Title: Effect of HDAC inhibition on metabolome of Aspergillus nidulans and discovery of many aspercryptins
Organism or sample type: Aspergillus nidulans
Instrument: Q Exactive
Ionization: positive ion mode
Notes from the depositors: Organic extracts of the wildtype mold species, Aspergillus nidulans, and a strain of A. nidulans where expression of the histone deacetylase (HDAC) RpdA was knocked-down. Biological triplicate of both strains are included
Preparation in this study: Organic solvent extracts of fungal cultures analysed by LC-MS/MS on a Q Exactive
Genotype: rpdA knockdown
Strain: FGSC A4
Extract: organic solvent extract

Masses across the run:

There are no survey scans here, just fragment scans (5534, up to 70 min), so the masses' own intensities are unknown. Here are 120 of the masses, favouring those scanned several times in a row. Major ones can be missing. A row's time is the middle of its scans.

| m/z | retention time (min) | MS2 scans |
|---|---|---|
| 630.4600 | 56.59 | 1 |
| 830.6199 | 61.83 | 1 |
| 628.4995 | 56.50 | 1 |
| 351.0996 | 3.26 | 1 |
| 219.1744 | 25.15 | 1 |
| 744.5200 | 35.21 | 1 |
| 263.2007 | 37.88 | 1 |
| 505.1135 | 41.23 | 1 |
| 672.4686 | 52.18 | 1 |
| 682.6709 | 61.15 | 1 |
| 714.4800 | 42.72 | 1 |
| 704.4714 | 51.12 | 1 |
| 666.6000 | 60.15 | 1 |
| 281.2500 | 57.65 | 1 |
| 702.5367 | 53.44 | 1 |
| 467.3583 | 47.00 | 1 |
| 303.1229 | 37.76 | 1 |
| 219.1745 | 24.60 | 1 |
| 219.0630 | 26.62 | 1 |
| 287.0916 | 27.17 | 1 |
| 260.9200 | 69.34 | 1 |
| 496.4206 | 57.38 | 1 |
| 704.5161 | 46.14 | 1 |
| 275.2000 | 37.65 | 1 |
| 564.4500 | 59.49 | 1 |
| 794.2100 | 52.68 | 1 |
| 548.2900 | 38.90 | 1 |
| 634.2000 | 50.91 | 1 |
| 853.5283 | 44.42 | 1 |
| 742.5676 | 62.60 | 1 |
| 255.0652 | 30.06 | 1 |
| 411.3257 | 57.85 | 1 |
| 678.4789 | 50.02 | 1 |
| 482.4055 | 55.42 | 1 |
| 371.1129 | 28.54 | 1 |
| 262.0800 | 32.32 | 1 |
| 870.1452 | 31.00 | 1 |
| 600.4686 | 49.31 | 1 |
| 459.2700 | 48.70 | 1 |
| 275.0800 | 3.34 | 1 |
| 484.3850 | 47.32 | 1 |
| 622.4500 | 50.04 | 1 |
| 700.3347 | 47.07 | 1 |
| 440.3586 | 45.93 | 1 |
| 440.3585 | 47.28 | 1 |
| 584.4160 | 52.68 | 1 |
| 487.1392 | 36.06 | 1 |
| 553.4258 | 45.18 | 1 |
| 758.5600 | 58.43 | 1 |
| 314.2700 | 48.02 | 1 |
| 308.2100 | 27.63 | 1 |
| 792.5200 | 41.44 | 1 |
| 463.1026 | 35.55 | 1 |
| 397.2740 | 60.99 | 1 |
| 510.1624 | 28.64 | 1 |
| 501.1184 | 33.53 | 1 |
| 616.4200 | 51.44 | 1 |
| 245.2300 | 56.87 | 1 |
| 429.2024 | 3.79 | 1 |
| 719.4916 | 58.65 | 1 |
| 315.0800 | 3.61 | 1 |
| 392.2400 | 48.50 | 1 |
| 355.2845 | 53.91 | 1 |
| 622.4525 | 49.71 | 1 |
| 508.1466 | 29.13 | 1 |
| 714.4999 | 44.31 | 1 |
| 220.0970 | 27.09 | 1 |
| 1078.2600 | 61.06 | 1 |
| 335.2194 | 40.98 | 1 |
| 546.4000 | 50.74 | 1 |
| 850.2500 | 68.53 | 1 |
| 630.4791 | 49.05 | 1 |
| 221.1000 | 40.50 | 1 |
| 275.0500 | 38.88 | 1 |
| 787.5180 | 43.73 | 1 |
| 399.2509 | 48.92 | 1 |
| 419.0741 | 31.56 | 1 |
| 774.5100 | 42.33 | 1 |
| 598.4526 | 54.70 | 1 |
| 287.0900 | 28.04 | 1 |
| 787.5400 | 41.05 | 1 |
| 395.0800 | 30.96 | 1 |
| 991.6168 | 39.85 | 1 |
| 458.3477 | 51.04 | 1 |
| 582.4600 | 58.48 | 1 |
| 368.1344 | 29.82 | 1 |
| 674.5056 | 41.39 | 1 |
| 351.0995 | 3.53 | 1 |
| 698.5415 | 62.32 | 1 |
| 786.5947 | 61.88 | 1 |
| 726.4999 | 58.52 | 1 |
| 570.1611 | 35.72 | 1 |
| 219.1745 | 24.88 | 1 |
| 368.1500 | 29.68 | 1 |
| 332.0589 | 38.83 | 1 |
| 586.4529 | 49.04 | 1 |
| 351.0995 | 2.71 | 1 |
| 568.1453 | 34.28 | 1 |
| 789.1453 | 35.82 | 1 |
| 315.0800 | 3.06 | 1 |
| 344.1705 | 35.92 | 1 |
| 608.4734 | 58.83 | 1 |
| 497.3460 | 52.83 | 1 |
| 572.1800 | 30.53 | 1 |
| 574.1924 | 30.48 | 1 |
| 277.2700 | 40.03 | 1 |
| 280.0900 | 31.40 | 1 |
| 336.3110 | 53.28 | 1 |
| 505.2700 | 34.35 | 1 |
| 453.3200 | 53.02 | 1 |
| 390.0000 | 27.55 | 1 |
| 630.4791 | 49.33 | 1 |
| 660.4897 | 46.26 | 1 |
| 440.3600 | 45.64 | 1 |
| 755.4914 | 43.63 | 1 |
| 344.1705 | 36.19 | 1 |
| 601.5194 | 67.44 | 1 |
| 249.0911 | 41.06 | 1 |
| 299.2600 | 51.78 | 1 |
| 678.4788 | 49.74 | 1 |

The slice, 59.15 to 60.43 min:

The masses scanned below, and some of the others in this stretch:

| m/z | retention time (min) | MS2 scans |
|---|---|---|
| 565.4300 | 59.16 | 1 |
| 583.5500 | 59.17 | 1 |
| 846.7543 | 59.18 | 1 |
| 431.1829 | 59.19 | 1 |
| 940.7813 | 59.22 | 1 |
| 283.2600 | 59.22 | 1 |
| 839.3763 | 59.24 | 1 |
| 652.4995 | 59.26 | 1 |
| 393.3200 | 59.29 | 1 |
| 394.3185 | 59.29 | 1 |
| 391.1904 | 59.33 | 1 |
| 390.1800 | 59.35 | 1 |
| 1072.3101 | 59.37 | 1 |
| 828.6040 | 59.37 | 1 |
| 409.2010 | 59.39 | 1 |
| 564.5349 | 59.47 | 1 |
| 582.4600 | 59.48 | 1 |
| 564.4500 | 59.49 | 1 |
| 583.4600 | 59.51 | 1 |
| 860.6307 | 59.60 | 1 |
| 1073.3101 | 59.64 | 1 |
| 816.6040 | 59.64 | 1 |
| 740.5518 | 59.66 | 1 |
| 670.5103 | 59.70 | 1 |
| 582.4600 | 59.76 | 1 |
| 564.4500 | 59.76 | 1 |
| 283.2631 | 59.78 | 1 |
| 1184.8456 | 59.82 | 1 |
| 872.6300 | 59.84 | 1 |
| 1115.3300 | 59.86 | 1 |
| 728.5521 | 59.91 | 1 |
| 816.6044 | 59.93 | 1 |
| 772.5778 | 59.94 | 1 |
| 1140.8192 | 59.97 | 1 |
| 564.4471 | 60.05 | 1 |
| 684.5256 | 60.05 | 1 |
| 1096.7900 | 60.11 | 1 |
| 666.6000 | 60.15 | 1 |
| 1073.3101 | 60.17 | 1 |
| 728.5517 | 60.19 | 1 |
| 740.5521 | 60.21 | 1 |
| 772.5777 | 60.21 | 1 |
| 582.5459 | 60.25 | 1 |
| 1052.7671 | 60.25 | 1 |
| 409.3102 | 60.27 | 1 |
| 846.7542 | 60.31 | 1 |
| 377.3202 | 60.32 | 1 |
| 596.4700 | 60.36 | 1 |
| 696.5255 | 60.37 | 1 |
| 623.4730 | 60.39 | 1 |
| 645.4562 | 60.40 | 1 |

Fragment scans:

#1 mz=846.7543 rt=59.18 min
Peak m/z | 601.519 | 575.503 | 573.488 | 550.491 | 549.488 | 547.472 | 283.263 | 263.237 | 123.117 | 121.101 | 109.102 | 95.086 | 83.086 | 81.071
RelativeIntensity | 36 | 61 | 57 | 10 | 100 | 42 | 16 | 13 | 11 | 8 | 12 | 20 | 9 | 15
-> Level 3: TG 50:3 | C53H96O6 | [M+NH4]+.
Peak formulas, by exact mass: 81.071: C6H9+; 83.086: C6H11+; 95.086: C7H11+; 109.102: C8H13+; 121.101: C9H13+; 123.117: C9H15+; 263.237: C18H31O+; 283.263: C18H35O2+; 547.472: C35H63O4+; 549.488: C35H65O4+; 573.488: C37H65O4+; 575.503: C37H67O4+; 601.519: C39H69O4+

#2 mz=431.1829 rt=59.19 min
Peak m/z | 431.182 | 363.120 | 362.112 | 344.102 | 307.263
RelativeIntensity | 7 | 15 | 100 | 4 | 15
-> Ion C25H28NaO5+, likely [M+Na]+ of C25H28O5; structure open. Confidence 0.93.
Peak formulas, by exact mass: 362.112: C20H19NaO5+•; 431.182: C25H28NaO5+ precursor
Chance of each structure for C25H28O5 [M+Na]+: Emericellin, CC(C)=CCOc1c(C)cc2oc3c(CC=C(C)C)ccc(O)c3c(=O)c2c1CO: 0.10; Tenellone D, CC(C)=CCOc1cc(C)cc(C(=O)c2c(CC=C(C)C)ccc(O)c2C=O)c1O: 0.10; Tenellone M, CC(C)=CCOc1cc(C)c2c(c1O)C(=O)c1c(CC=C(C)C)ccc(O)c1CO2: 0.07; Isoemericellin, CC(C)=CCOc1c(C)cc2oc3ccc(CC=C(C)C)c(O)c3c(=O)c2c1CO: 0.07; CC(C)=CCC12CC=C(C)COc3cccc(CO)c3C(O)=C(C(=O)C=C1C)C2=O: 0.03; something else: 0.63

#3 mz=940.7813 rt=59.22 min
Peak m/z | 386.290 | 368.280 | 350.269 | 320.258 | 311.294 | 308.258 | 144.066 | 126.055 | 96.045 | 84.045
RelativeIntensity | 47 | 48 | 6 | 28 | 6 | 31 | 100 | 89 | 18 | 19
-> Fragments with one fitting formula: 144.066 C6H10NO3+, 126.055 C6H8NO2+, 96.045 C5H6NO+, 84.045 C4H6NO+. Possible markers: 84.045 (glutamate or glutamine fragment). Formula: undetermined. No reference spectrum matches.

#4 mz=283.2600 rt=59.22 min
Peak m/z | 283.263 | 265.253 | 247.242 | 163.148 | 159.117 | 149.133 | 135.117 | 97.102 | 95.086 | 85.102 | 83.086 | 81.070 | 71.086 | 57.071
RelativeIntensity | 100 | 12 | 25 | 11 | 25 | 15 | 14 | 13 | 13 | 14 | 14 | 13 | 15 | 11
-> Fragments with one fitting formula: 83.086 C6H11+, 81.070 C6H9+, 71.086 C5H11+, 57.071 C4H9+. Formula: undetermined. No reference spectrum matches.

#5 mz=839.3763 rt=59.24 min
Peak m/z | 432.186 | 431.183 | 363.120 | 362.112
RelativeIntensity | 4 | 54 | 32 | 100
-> Elutes with scan 2, and the two masses fit one molecule, C25H28O5, as [M+Na]+ there and [2M+Na]+ here. That would make the ion C50H56NaO10+.
Peak formulas, by exact mass: 362.112: C20H19NaO5+•; 363.120: C29H15+; 431.183: C25H28NaO5+

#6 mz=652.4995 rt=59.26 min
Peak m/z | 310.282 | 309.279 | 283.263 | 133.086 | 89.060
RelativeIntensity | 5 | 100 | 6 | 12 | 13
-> Tentatively CCCCCCCCC=CCCCCCCCC(=O)OCCOCCOCCOCCOCCOCCOCCOCCO or a related isomer (C34H66O10, [M+NH4]+). Confidence 0.58. Class: Fatty Acyls.
Peak formulas, by exact mass: 283.263: C18H35O2+; 309.279: C20H37O2+

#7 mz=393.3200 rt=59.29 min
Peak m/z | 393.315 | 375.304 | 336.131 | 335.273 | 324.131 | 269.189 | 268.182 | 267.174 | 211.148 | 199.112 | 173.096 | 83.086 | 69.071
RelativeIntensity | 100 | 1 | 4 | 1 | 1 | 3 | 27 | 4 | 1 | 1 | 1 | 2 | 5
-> Fragments with one fitting formula: 83.086 C6H11+, 69.071 C5H9+. Formula: undetermined. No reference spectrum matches.

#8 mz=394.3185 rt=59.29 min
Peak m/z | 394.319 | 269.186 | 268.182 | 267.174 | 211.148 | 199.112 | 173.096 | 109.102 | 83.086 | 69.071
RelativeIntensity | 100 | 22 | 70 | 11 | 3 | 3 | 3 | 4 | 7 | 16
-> Best ion formula, uncertain: C28H41O+. The selected precursor is its M+1 isotope peak. Confidence 0.83.

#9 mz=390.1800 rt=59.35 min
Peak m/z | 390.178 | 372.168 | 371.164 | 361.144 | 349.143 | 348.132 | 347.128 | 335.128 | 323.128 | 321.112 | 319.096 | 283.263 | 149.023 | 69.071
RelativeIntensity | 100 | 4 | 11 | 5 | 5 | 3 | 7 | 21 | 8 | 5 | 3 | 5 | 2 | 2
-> Fragments with one fitting formula: 69.071 C5H9+. Formula candidates: C23H24N3O3+, score 0.12. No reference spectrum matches.

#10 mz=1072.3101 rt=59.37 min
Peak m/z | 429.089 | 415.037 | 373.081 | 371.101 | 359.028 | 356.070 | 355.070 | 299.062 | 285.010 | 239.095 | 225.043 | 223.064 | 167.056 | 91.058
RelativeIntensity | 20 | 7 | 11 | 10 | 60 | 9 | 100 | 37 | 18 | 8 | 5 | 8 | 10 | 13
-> Likely siloxane background ion. Confidence 0.95.

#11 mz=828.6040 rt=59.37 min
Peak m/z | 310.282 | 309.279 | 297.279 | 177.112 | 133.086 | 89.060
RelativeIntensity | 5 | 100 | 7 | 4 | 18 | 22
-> Tentatively CCCCCCCCC=CCCCCCCCC(=O)OCCOCCOCCOCCOCCOCCOCCOCCOCCOCCOCCOCCO or a related isomer (C42H82O14, [M+NH4]+). Confidence 0.67.
Peak formulas, by exact mass: 89.060: C4H9O2+; 133.086: C6H13O3+; 177.112: C8H17O4+; 297.279: C19H37O2+; 309.279: C20H37O2+

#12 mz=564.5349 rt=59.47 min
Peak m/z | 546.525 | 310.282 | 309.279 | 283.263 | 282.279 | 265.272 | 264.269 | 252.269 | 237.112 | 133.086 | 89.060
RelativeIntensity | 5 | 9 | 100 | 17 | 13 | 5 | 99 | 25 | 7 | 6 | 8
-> The fragments point to ceramide: Cer 18:1;O2/18:1, C36H69NO3, [M+H]+. Double-bond positions are not determined.
Peak formulas, by exact mass: 252.269: C17H34N+; 264.269: C18H34N+; 282.279: C18H36NO+; 283.263: C18H35O2+; 309.279: C20H37O2+; 546.525: C36H68NO2+ (loss of H2O)

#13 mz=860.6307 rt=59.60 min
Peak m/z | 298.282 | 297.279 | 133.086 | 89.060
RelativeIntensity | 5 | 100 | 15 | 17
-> Ion C43H90NO15+, likely [M+NH4]+ of C43H86O15; structure open. Confidence 0.81.
Peak formulas, by exact mass: 89.060: C4H9O2+; 133.086: C6H13O3+; 297.279: C19H37O2+
Chance of each structure for C43H86O15 [M+NH4]+: CCCCCCCCCCCCCCCCC(=O)OCCOCCOCCOCCOCCOCCOCCOCCOCCOCCOCCOCCOCCO (in silico): 0.18; something else: 0.82

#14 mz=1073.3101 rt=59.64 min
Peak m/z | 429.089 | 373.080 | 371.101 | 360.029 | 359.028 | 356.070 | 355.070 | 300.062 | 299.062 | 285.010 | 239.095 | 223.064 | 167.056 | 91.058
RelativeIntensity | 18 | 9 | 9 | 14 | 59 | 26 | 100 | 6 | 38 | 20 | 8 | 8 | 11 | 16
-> Likely siloxane background ion. Confidence 0.95.

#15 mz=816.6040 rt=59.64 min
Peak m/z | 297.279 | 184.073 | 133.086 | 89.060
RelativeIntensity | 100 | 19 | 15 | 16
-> Ion C41H86NO14+, likely [M+NH4]+ of C41H82O14; structure open. Confidence 0.89.
Peak formulas, by exact mass: 89.060: C4H9O2+; 133.086: C6H13O3+; 297.279: C19H37O2+
Chance of each structure for C41H82O14 [M+NH4]+: CCCCCCCCCCCCCCCCC(=O)OCCOCCOCCOCCOCCOCCOCCOCCOCCOCCOCCOCCO (in silico): 0.19; something else: 0.81

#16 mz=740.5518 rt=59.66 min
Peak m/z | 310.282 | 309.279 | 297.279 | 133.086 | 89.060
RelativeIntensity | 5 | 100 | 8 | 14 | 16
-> Ion C38H78NO12+, likely [M+NH4]+ of C38H74O12; structure open. Confidence 0.99.
Peak formulas, by exact mass: 89.060: C4H9O2+; 133.086: C6H13O3+; 297.279: C19H37O2+; 309.279: C20H37O2+
Chance of each structure for C38H74O12 [M+NH4]+: CCCCCCCCC=CCCCCCCCC(=O)OCCOCCOCCOCCOCCOCCOCCOCCOCCOCCO (in silico): 0.22; something else: 0.78

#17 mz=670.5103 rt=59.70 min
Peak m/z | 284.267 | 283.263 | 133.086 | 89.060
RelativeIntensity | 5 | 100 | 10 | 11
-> Ion C34H72NO11+, likely [M+NH4]+ of C34H68O11; structure open. Confidence 0.97.
Peak formulas, by exact mass: 89.060: C4H9O2+; 133.086: C6H13O3+; 283.263: C18H35O2+
Chance of each structure for C34H68O11 [M+NH4]+: CCCCCCCCCCCCCCCC(=O)OCCOCCOCCOCCOCCOCCOCCOCCOCCO: 0.57; something else: 0.43

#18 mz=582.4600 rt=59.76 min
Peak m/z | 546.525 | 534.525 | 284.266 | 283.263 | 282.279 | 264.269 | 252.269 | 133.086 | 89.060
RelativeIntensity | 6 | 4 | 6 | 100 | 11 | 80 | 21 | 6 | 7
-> Best ion formula, uncertain: C30H64NO9+. This ion alone may not settle the call. Confidence 0.51.
Peak formulas, by exact mass: 89.060: C4H9O2+; 133.086: C6H13O3+; 252.269: C17H34N+; 264.269: C18H34N+; 282.279: C18H36NO+; 283.263: C18H35O2+

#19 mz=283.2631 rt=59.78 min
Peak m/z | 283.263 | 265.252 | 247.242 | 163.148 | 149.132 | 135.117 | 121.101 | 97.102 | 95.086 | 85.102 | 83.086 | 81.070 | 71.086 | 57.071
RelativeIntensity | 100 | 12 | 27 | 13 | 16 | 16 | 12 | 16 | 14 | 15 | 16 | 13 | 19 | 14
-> Ion formula C18H35O2+; adduct and structure open. Possibly formed in the source. Confidence 1.00.
Peak formulas, by exact mass: 57.071: C4H9+; 71.086: C5H11+; 81.070: C6H9+; 83.086: C6H11+; 85.102: C6H13+; 95.086: C7H11+; 97.102: C7H13+; 121.101: C9H13+; 135.117: C10H15+; 149.132: C11H17+; 247.242: C18H31+ (loss of 2 H2O); 265.252: C18H33O+ (loss of H2O); 283.263: C18H35O2+ precursor

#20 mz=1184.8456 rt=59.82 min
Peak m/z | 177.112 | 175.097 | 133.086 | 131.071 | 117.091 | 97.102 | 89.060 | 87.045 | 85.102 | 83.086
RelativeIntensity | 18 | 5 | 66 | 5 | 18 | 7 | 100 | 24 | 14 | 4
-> Ion C58H122NO22+, likely [M+NH4]+ of C58H118O22; structure open. Confidence 0.75.
Peak formulas, by exact mass: 83.086: C6H11+; 85.102: C6H13+; 87.045: C4H7O2+; 89.060: C4H9O2+; 97.102: C7H13+; 117.091: C6H13O2+; 131.071: C6H11O3+; 133.086: C6H13O3+; 175.097: C8H15O4+; 177.112: C8H17O4+
Chance of each structure for C58H118O22 [M+NH4]+: CCCCCCCCCCCCCCCCOCCOCCOCCOCCOCCOCCOCCOCCOCCOCCOCCOCCOCCOCCOCCOCCOCCOCCOCCOCCOCCO: 0.21; something else: 0.79

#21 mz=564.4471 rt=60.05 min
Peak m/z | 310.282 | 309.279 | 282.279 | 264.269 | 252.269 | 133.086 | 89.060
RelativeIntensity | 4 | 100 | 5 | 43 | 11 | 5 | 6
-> Ion formula C30H62NO8+; adduct and structure open. Confidence 0.99.
Peak formulas, by exact mass: 252.269: C17H34N+; 264.269: C18H34N+; 282.279: C18H36NO+; 309.279: C20H37O2+

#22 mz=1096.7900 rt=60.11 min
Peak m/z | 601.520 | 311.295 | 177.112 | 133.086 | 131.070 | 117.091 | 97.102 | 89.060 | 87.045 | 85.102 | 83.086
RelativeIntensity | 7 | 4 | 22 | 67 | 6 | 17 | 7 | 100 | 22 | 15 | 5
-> Tentatively CCCCCCCCCCCCCCCCOCCOCCOCCOCCOCCOCCOCCOCCOCCOCCOCCOCCOCCOCCOCCOCCOCCOCCOCCO or a related isomer (C54H110O20, [M+NH4]+). Confidence 0.51.
Peak formulas, by exact mass: 83.086: C6H11+; 85.102: C6H13+; 87.045: C4H7O2+; 89.060: C4H9O2+; 97.102: C7H13+; 117.091: C6H13O2+; 131.070: C6H11O3+; 133.086: C6H13O3+; 177.112: C8H17O4+; 311.295: C20H39O2+
Chance of each structure for C54H110O20 [M+NH4]+: CCCCCCCCCCCCCCCCOCCOCCOCCOCCOCCOCCOCCOCCOCCOCCOCCOCCOCCOCCOCCOCCOCCOCCOCCO: 0.36; something else: 0.64

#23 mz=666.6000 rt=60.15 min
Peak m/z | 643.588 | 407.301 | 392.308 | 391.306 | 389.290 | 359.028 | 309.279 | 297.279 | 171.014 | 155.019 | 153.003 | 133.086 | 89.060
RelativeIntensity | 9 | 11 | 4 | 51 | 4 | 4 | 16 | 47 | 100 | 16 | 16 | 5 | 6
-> Best ion formula, uncertain: C41H80NO5+. The call may need more than this one scan. Much of the strong signal is not assigned to this ion.

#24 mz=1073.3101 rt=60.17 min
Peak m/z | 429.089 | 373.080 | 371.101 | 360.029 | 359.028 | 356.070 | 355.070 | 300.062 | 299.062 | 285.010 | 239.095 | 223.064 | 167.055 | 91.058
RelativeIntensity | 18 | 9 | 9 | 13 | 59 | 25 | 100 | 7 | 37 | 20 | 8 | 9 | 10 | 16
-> Likely siloxane background ion. Confidence 0.95.

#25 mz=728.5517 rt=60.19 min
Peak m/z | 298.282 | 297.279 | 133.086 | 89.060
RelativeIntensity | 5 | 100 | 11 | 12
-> Ion C37H78NO12+, likely [M+NH4]+ of C37H74O12; structure open. Confidence 0.87.
Peak formulas, by exact mass: 89.060: C4H9O2+; 133.086: C6H13O3+; 297.279: C19H37O2+
Chance of each structure for C37H74O12 [M+NH4]+: CCCCCCCCCCCCCCCCC(=O)OCCOCCOCCOCCOCCOCCOCCOCCOCCOCCO (in silico): 0.19; something else: 0.81

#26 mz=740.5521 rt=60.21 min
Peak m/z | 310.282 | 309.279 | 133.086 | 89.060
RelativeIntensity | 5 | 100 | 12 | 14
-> Ion C38H78NO12+, likely [M+NH4]+ of C38H74O12; structure open. Confidence 0.99.
Peak formulas, by exact mass: 89.060: C4H9O2+; 133.086: C6H13O3+; 309.279: C20H37O2+
Chance of each structure for C38H74O12 [M+NH4]+: CCCCCCCCC=CCCCCCCCC(=O)OCCOCCOCCOCCOCCOCCOCCOCCOCCOCCO (in silico): 0.22; something else: 0.78

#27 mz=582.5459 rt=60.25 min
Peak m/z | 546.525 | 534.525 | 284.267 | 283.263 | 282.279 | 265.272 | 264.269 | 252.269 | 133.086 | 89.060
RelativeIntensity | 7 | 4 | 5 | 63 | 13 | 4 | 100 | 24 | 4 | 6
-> Formula only (level 4): C36H71NO4, [M+H]+.
Peak formulas, by exact mass: 252.269: C17H34N+; 264.269: C18H34N+; 282.279: C18H36NO+; 283.263: C18H35O2+; 534.525: C35H68NO2+ (loss of CH4O2); 546.525: C36H68NO2+ (loss of 2 H2O)

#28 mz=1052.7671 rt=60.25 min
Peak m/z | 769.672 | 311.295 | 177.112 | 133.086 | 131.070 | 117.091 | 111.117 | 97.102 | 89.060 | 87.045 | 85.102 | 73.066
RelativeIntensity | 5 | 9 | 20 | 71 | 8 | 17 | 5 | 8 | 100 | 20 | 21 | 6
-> Tentatively CCCCCCCCCCCCCCCCOCCOCCOCCOCCOCCOCCOCCOCCOCCOCCOCCOCCOCCOCCOCCOCCOCCOCCO or a related isomer (C52H106O19, [M+NH4]+). Confidence 0.67. Class: Organooxygen compounds.
Peak formulas, by exact mass: 73.066: C4H9O+; 85.102: C6H13+; 87.045: C4H7O2+; 89.060: C4H9O2+; 97.102: C7H13+; 111.117: C8H15+; 117.091: C6H13O2+; 131.070: C6H11O3+; 133.086: C6H13O3+; 177.112: C8H17O4+; 311.295: C20H39O2+

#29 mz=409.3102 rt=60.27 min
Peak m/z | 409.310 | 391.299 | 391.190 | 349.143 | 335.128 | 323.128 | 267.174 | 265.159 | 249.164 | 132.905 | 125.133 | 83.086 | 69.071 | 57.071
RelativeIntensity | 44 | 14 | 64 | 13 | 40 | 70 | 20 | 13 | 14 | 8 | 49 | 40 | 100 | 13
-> Best ion formula, uncertain: C28H41O2+. This ion alone may not settle the call. Confidence 0.74.
Peak formulas, by exact mass: 57.071: C4H9+; 69.071: C5H9+; 83.086: C6H11+; 125.133: C9H17+; 249.164: C19H21+; 265.159: C19H21O+; 267.174: C19H23O+; 391.299: C28H39O+ (loss of H2O); 409.310: C28H41O2+ precursor

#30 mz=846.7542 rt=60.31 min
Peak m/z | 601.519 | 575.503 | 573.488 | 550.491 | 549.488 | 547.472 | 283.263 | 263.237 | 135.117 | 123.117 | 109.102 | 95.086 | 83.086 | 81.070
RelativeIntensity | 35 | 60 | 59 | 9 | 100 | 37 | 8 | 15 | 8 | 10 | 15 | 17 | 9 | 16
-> triacylglycerol; TG 50:3; C53H96O6; [M+NH4]+.
Peak formulas, by exact mass: 81.070: C6H9+; 83.086: C6H11+; 95.086: C7H11+; 109.102: C8H13+; 123.117: C9H15+; 135.117: C10H15+; 263.237: C18H31O+; 283.263: C18H35O2+; 547.472: C35H63O4+; 549.488: C35H65O4+; 573.488: C37H65O4+; 575.503: C37H67O4+; 601.519: C39H69O4+

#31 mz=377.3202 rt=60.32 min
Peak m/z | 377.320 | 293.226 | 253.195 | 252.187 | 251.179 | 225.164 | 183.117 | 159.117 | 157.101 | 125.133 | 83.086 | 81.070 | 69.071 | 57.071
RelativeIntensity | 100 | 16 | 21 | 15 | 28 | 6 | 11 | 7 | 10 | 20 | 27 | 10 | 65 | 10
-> Ion formula C28H41+; adduct and structure open. Confidence 1.00. Class: Steroids and steroid derivatives.
Peak formulas, by exact mass: 57.071: C4H9+; 69.071: C5H9+; 81.070: C6H9+; 83.086: C6H11+; 125.133: C9H17+; 157.101: C12H13+; 159.117: C12H15+; 183.117: C14H15+; 225.164: C17H21+; 251.179: C19H23+; 252.187: C19H24+•; 253.195: C19H25+; 293.226: C22H29+ (loss of C6H12); 377.320: C28H41+ precursor

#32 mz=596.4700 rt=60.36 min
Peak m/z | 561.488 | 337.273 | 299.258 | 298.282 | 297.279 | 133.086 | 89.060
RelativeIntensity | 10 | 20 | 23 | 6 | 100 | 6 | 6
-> Ion C31H66NO9+, likely [M+NH4]+ of C31H62O9; structure open. Confidence 0.86. Class: Fatty Acyls.
Peak formulas, by exact mass: 297.279: C19H37O2+; 299.258: C18H35O3+
Chance of each structure for C31H62O9 [M+NH4]+: CCCCCCCCCCCCCCCCC(=O)OCCOCCOCCOCCOCCOCCOCCO (in silico): 0.20; something else: 0.80

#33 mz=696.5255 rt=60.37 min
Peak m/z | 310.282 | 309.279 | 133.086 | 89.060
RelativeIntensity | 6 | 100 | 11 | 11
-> Tentatively CCCCCCCCC=CCCCCCCCC(=O)OCCOCCOCCOCCOCCOCCOCCOCCOCCO or a related isomer (C36H70O11, [M+NH4]+). Confidence 0.64.
Peak formulas, by exact mass: 89.060: C4H9O2+; 133.086: C6H13O3+; 309.279: C20H37O2+

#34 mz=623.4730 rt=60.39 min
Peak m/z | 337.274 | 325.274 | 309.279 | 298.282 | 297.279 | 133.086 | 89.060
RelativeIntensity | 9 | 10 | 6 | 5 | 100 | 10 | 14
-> Best ion formula, uncertain: C33H67O10+. This ion alone may not settle the call. Confidence 0.50.
Peak formulas, by exact mass: 89.060: C4H9O2+; 133.086: C6H13O3+; 297.279: C19H37O2+; 309.279: C20H37O2+; 325.274: C20H37O3+; 337.274: C21H37O3+

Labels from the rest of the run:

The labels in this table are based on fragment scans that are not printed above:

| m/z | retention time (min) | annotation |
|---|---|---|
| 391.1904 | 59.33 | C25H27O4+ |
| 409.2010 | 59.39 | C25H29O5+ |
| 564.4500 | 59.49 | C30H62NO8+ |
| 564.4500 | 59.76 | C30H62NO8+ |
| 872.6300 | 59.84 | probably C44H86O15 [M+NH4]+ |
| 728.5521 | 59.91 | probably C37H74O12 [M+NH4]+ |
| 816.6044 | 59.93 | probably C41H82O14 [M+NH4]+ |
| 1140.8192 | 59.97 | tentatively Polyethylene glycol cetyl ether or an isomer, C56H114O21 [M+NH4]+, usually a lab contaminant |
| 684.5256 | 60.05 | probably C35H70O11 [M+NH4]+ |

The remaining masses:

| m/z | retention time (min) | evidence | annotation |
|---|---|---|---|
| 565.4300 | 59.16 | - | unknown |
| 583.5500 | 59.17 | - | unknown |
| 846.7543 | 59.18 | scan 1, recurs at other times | TG 50:3, C53H96O6 [M+NH4]+ (perhaps background, or a peak's tail) |
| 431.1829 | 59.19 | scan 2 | probably C25H28O5 [M+Na]+ |
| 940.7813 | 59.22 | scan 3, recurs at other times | unknown (perhaps background, or a peak's tail) |
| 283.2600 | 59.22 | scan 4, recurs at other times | unknown (perhaps background, or a peak's tail) |
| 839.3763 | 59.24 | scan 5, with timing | probably [2M+Na]+ of the molecule that gives 431.1829 (C25H28O5) |
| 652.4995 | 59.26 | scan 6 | tentatively CCCCCCCCC=CCCCCCCCC(=O)OCCOCCOCCOCCOCCOCCOCCOCCO or an isomer, C34H66O10 [M+NH4]+, usually a lab contaminant |
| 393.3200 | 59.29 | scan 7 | unknown |
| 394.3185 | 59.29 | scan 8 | perhaps an isotope peak of C28H41O+ |
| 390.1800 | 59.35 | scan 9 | unknown |
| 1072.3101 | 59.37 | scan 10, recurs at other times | probably a siloxane background ion (perhaps background, or a peak's tail) |
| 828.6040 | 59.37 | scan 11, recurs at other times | tentatively CCCCCCCCC=CCCCCCCCC(=O)OCCOCCOCCOCCOCCOCCOCCOCCOCCOCCOCCOCCO or an isomer, C42H82O14 [M+NH4]+, usually a lab contaminant (perhaps background, or a peak's tail) |
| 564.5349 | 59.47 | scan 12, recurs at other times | Cer 18:1;O2/18:1, C36H69NO3 [M+H]+ (perhaps background, or a peak's tail) |
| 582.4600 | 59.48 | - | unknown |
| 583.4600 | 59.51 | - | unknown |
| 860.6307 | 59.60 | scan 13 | probably C43H86O15 [M+NH4]+ |
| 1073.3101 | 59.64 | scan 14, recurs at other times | probably a siloxane background ion (perhaps background, or a peak's tail) |
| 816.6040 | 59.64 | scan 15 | probably C41H82O14 [M+NH4]+ |
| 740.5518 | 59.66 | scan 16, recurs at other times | probably C38H74O12 [M+NH4]+ (perhaps background, or a peak's tail) |
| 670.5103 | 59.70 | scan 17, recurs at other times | probably C34H68O11 [M+NH4]+ (perhaps background, or a peak's tail) |
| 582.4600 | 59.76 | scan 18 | tentatively C30H64NO9+ |
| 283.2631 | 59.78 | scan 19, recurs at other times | C18H35O2+ (perhaps background, or a peak's tail) |
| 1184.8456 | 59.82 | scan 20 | probably C58H118O22 [M+NH4]+, in a PEG-type series, so probably a contaminant |
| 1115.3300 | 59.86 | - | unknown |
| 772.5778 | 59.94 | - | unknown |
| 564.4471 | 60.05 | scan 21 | C30H62NO8+ |
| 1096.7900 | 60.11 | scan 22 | tentatively CCCCCCCCCCCCCCCCOCCOCCOCCOCCOCCOCCOCCOCCOCCOCCOCCOCCOCCOCCOCCOCCOCCOCCOCCO or an isomer, C54H110O20 [M+NH4]+, usually a lab contaminant |
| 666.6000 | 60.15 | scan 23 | tentatively C41H80NO5+ (the spectrum may be mixed) |
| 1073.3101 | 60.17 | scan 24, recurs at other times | probably a siloxane background ion (perhaps background, or a peak's tail) |
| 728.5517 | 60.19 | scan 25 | probably C37H74O12 [M+NH4]+ |
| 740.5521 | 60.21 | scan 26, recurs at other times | probably C38H74O12 [M+NH4]+ (perhaps background, or a peak's tail) |
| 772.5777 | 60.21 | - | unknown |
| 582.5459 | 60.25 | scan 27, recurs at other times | probably C36H71NO4 [M+H]+ (perhaps background, or a peak's tail) |
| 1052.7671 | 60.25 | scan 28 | tentatively CCCCCCCCCCCCCCCCOCCOCCOCCOCCOCCOCCOCCOCCOCCOCCOCCOCCOCCOCCOCCOCCOCCOCCO or an isomer, C52H106O19 [M+NH4]+, usually a lab contaminant |
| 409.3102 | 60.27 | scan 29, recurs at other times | tentatively C28H41O2+ (perhaps background, or a peak's tail) |
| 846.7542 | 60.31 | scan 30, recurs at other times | TG 50:3, C53H96O6 [M+NH4]+ (perhaps background, or a peak's tail) |
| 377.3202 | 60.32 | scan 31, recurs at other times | C28H41+ (perhaps background, or a peak's tail) |
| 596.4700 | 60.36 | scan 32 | probably C31H62O9 [M+NH4]+ |
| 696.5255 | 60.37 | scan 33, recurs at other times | tentatively CCCCCCCCC=CCCCCCCCC(=O)OCCOCCOCCOCCOCCOCCOCCOCCOCCO or an isomer, C36H70O11 [M+NH4]+, usually a lab contaminant (perhaps background, or a peak's tail) |
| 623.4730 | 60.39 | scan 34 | tentatively C33H67O10+ |
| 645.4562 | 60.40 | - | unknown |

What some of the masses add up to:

- At 59.19 min, 2 masses probably come from one molecule, C25H28O5: 431.1829 [M+Na]+ and 839.3763 [2M+Na]+.